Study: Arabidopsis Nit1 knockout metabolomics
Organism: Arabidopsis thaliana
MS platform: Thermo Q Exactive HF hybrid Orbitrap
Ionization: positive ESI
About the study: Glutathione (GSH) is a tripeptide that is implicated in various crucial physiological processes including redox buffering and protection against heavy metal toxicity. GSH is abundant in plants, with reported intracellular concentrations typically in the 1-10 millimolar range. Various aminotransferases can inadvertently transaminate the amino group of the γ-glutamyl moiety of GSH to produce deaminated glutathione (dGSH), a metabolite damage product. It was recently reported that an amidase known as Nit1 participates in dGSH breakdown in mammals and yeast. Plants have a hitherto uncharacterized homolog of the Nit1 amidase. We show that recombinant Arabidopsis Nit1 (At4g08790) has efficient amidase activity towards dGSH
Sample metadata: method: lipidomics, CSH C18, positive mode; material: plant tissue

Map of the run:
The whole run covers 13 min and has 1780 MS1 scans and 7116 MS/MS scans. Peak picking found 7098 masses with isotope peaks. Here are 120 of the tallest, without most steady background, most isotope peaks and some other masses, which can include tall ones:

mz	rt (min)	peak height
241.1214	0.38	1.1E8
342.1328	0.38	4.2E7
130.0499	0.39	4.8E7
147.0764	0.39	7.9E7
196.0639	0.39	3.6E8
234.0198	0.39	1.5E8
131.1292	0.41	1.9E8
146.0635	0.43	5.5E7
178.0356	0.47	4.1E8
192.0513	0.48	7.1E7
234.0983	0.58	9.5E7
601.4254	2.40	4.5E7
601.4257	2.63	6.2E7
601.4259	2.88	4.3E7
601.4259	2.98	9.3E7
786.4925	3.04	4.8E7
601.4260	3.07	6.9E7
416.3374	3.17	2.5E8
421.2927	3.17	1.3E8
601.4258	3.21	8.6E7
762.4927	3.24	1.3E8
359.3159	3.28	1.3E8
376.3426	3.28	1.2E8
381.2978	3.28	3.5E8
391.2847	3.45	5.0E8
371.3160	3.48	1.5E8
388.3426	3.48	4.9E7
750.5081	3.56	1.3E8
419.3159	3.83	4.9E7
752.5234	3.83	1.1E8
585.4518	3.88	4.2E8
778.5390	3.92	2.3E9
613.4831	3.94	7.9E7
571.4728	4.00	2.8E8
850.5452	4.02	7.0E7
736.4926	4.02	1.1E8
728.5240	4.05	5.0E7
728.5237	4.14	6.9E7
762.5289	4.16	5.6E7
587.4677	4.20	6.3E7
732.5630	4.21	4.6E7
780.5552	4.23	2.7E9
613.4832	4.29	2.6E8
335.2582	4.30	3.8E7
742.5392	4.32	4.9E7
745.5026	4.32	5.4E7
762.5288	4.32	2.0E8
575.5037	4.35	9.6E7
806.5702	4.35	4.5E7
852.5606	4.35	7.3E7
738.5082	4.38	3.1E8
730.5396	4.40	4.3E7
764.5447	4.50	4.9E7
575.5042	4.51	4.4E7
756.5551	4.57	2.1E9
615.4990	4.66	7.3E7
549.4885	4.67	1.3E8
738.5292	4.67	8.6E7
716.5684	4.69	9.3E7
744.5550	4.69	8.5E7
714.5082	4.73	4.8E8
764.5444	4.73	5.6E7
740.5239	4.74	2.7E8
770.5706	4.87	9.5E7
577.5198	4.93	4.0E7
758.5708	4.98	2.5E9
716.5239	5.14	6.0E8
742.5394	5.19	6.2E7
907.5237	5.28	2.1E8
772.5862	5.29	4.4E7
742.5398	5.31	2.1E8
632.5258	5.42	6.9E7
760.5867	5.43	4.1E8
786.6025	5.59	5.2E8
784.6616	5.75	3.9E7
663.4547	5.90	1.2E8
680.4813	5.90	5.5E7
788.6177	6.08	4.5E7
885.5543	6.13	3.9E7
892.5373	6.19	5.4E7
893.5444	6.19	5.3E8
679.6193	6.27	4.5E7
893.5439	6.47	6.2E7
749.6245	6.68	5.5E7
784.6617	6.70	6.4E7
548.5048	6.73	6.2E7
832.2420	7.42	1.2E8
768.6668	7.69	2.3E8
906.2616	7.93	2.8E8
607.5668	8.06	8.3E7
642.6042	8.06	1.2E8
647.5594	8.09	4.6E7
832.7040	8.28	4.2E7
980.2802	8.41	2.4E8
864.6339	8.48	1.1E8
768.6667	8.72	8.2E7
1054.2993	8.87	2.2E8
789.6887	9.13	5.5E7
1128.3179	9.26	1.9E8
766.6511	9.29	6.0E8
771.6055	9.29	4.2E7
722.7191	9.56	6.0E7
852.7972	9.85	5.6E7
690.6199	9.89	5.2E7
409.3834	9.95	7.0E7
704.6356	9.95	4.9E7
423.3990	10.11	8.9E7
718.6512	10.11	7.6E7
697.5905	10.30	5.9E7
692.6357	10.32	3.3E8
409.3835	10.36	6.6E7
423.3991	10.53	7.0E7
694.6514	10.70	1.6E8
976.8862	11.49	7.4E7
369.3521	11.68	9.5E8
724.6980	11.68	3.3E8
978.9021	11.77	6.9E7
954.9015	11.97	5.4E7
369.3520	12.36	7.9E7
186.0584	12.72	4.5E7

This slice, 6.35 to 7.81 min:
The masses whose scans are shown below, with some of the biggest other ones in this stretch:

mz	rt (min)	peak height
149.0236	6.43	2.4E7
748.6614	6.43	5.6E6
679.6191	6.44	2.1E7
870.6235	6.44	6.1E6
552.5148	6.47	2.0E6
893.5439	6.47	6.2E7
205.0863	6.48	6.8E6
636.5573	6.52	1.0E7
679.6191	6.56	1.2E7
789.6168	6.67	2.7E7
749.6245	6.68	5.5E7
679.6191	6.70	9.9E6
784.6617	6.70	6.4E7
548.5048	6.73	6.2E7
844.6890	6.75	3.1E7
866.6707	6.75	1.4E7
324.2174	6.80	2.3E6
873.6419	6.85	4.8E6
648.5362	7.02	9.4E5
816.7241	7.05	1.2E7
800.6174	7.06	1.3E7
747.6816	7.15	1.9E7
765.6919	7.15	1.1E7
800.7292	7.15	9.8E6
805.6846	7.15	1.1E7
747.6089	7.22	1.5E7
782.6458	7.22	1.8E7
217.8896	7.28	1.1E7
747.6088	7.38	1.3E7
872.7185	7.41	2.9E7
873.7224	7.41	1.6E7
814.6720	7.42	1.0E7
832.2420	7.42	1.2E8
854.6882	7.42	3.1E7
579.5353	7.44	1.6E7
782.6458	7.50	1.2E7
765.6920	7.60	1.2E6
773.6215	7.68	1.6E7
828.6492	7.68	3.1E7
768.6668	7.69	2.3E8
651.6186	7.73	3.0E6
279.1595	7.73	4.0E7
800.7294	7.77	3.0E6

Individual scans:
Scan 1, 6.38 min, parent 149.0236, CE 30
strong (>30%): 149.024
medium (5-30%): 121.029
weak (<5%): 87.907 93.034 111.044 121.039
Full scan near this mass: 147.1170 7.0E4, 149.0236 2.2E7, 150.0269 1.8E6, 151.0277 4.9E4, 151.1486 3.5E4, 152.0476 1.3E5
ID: Assigned ions: 121.029 C7H5O2+, 93.034 C6H5O+. Composition C8H5O3+; not identified further. (p = 1.00)

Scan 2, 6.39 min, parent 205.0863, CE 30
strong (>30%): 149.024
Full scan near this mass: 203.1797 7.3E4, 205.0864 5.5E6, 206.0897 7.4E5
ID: Composition C12H13O3+; not identified further. (p = 0.96).
Possible structures (probability): 4-acetyl-2-prop-2-enoxybenzaldehyde, C=CCOc1cc(C(C)=O)ccc1C=O as [M+H]+ 0.07 | Monobutyl phthalate, CCCCOC(=O)c1ccccc1C(=O)O as [M+H-H2O]+ 0.03 | none of these 0.90

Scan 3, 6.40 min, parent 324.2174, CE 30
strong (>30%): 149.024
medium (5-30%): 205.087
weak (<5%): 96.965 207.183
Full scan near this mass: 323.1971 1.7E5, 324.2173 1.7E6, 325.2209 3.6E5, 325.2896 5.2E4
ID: Composition C18H30NO4+; not identified further. (p = 0.92). Class: Benzene and substituted derivatives.
Possible structures for C18H26O4 [M+NH4]+ (probability): Dipentyl phthalate, CCCCCOC(=O)c1ccccc1C(=O)OCCCCC 0.11 | none of these 0.89

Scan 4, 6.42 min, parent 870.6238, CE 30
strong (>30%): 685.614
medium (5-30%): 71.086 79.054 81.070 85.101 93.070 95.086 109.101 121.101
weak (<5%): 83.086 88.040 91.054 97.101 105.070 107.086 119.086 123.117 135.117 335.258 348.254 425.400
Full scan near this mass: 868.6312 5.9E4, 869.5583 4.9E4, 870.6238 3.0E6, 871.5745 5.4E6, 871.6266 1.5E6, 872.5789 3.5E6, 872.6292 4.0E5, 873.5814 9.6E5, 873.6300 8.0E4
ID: Fragments: 685.614 C45H81O4+, 109.101 C8H13+, 95.086 C7H11+, 93.070 C7H9+, 81.070 C6H9+, 71.086 C5H11+. Lipid: PS 42:3 (C48H88NO10P, [M+H]+).

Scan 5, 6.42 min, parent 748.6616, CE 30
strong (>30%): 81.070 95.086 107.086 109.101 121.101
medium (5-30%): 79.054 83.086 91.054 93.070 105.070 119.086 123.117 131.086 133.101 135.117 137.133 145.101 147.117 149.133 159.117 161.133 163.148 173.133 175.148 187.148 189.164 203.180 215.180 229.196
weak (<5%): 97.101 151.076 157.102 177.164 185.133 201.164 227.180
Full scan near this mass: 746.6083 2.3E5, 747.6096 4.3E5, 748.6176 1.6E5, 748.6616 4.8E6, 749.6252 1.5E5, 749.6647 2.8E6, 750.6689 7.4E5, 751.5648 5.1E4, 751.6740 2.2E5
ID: Fragment formulas: 95.086 C7H11+, 81.070 C6H9+. Best ion formula, uncertain: C50H86NO3+. (p = 0.58)

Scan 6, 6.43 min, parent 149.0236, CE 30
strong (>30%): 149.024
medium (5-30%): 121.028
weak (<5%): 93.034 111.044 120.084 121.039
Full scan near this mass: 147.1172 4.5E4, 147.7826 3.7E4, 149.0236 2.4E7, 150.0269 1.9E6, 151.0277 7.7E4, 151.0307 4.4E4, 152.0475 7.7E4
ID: Composition C8H5O3+; not identified further. (p = 1.00)

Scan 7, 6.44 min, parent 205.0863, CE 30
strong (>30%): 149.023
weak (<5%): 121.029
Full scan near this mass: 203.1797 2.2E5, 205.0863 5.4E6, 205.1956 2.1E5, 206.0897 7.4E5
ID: Composition C12H13O3+; not identified further. (p = 0.98)

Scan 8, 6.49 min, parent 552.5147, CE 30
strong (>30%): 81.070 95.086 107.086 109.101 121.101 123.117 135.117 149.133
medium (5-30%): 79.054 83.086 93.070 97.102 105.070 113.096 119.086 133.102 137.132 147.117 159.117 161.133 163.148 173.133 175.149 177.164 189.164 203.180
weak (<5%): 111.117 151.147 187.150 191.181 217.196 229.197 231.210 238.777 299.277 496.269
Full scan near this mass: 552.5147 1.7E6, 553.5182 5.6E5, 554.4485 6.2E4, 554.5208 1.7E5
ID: Peaks explained: 149.133 C11H17+, 123.117 C9H15+, 109.101 C8H13+, 107.086 C8H11+, 95.086 C7H11+, 81.070 C6H9+. Composition C38H66NO+; not identified further. (p = 0.92) Class: Prenol lipids.

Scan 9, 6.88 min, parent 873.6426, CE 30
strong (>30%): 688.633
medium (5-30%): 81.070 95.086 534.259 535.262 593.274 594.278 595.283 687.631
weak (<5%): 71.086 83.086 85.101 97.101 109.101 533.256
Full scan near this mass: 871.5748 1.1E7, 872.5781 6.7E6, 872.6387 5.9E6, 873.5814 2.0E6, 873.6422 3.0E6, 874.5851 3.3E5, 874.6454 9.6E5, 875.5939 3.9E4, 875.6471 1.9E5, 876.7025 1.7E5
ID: Best ion formula, uncertain: C48H91NO10P+. The selected precursor is its M+1 isotope peak.

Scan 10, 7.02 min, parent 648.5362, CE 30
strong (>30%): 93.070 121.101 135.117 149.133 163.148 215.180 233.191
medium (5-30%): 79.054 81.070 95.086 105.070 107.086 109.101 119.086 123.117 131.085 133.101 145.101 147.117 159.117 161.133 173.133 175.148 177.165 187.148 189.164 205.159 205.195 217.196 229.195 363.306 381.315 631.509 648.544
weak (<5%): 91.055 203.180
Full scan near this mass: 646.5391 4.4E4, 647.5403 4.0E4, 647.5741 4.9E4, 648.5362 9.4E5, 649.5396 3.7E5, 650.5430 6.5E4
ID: Fragments: 233.191 C16H25O+, 215.180 C16H23+, 149.133 C11H17+, 135.117 C10H15+. The ion is best explained as C43H70NO3+.

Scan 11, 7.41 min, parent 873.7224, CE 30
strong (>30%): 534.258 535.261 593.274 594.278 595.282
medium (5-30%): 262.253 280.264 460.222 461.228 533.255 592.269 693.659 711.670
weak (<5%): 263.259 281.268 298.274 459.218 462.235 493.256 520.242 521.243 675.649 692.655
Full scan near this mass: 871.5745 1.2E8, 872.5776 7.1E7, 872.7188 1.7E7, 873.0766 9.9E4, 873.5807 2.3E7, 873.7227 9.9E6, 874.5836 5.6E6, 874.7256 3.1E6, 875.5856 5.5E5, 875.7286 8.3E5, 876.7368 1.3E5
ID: Not annotated. The spectrum may be mixed.

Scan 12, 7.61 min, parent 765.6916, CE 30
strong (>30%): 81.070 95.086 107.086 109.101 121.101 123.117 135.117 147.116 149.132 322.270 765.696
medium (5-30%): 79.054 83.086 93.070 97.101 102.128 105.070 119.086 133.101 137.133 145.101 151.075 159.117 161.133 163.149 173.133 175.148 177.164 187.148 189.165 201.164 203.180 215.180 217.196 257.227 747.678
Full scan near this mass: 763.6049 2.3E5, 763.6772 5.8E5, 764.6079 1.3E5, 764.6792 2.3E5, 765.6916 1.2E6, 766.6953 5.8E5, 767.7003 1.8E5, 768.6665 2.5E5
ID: Small ions: 135.117 C10H15+, 109.101 C8H13+, 107.086 C8H11+, 95.086 C7H11+, 81.070 C6H9+.

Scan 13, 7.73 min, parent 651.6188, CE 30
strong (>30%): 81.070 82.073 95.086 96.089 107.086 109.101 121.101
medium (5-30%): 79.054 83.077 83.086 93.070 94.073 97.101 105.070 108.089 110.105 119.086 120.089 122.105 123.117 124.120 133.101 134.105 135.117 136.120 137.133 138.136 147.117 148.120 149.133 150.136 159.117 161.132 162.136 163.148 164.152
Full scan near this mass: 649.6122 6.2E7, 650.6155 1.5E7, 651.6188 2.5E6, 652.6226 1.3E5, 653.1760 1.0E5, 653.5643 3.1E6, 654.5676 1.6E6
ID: Small ions: 109.101 C8H13+, 107.086 C8H11+, 95.086 C7H11+, 93.070 C7H9+, 81.070 C6H9+.

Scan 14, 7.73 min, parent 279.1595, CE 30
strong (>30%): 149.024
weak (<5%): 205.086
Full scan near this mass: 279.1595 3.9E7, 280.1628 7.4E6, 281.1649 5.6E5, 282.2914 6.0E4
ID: [M+H]+ of C16H22O4; a weak lead is Dibutyl phthalate, CCCCOC(=O)c1ccccc1C(=O)OCCCC or something close to it. (p = 0.64). Class: Benzene and substituted derivatives.
Possible structures for C16H22O4 [M+H]+ (probability): Dibutyl phthalate, CCCCOC(=O)c1ccccc1C(=O)OCCCC 0.47 | Diisobutyl phthalate, CC(C)COC(=O)c1ccccc1C(=O)OCC(C)C 0.08 | Octyl hydrogen phthalate, CCCCCCCCOC(=O)c1ccccc1C(=O)O 0.05 | MEHP, CCCCC(CC)COC(=O)c1ccccc1C(=O)O 0.04 | none of these 0.36

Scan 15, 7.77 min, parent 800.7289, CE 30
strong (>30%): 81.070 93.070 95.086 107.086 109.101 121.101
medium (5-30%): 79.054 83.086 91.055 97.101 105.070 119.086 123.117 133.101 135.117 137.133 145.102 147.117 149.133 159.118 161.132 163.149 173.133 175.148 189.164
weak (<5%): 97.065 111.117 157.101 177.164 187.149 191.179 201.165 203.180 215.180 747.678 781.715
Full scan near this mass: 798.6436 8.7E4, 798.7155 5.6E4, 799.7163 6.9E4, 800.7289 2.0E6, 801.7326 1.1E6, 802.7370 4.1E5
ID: Fragment formulas: 109.101 C8H13+, 107.086 C8H11+, 95.086 C7H11+, 81.070 C6H9+. Best ion formula, uncertain: C55H94NO2+. (p = 0.50)

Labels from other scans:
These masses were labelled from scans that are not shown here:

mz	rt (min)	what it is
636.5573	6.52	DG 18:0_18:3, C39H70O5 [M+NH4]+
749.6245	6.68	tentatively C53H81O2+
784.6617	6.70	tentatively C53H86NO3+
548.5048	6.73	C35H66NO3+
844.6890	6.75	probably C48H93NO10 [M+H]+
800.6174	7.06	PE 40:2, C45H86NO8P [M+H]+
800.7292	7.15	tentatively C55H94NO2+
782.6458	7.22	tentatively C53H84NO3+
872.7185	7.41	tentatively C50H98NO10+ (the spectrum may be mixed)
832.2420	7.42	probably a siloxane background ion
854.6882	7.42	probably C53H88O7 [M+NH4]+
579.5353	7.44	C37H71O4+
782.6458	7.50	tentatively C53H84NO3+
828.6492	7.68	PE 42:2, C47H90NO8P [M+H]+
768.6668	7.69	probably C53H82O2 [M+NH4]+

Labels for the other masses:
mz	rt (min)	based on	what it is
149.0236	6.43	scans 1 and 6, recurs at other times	C8H5O3+ (perhaps background, or a peak's tail)
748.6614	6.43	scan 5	tentatively C50H86NO3+
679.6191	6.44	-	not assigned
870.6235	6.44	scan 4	PS 42:3, C48H88NO10P [M+H]+
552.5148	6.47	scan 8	C38H66NO+
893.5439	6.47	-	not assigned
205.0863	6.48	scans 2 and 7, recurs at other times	C12H13O3+ (perhaps background, or a peak's tail)
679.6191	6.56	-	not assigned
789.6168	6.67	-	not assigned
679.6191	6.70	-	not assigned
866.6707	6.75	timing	probably [M+Na]+ of the molecule that gives 844.6890 (C48H93NO10)
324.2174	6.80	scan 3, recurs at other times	C18H30NO4+ (perhaps background, or a peak's tail)
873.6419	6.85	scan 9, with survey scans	probably an isotope peak of 872.6383
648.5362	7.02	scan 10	C43H70NO3+
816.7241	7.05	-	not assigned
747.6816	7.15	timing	probably [M+H-2H2O]+ of the molecule that gives 800.7292 (tentatively C55H90O2)
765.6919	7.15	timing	probably [M+H-H2O]+ of the molecule that gives 800.7292 (tentatively C55H90O2)
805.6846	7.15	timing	probably [M+Na]+ of the molecule that gives 800.7292 (tentatively C55H90O2)
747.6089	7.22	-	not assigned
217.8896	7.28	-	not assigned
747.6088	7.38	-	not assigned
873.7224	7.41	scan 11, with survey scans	probably an isotope peak of 872.7185
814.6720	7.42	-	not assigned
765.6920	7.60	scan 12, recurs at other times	not assigned (perhaps background, or a peak's tail)
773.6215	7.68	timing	probably [M+Na]+ of the molecule that gives 768.6668 (C53H82O2)
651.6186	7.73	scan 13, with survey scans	probably an isotope peak of 648.6090
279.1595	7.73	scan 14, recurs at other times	tentatively Dibutyl phthalate or an isomer, C16H22O4 [M+H]+, usually a lab contaminant (perhaps background, or a peak's tail)
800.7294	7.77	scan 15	tentatively C55H94NO2+

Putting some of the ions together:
- At 6.75 min, 2 masses probably come from one molecule, C48H93NO10: 844.6890 [M+H]+ and 866.6707 [M+Na]+.
- At 7.15 min, 4 masses probably come from one molecule, C55H90O2: 800.7292 [M+NH4]+, 805.6846 [M+Na]+, 765.6919 [M+H-H2O]+ and 747.6816 [M+H-2H2O]+.
- At 7.69 min, 2 masses probably come from one molecule, C53H82O2: 768.6668 [M+NH4]+ and 773.6215 [M+Na]+.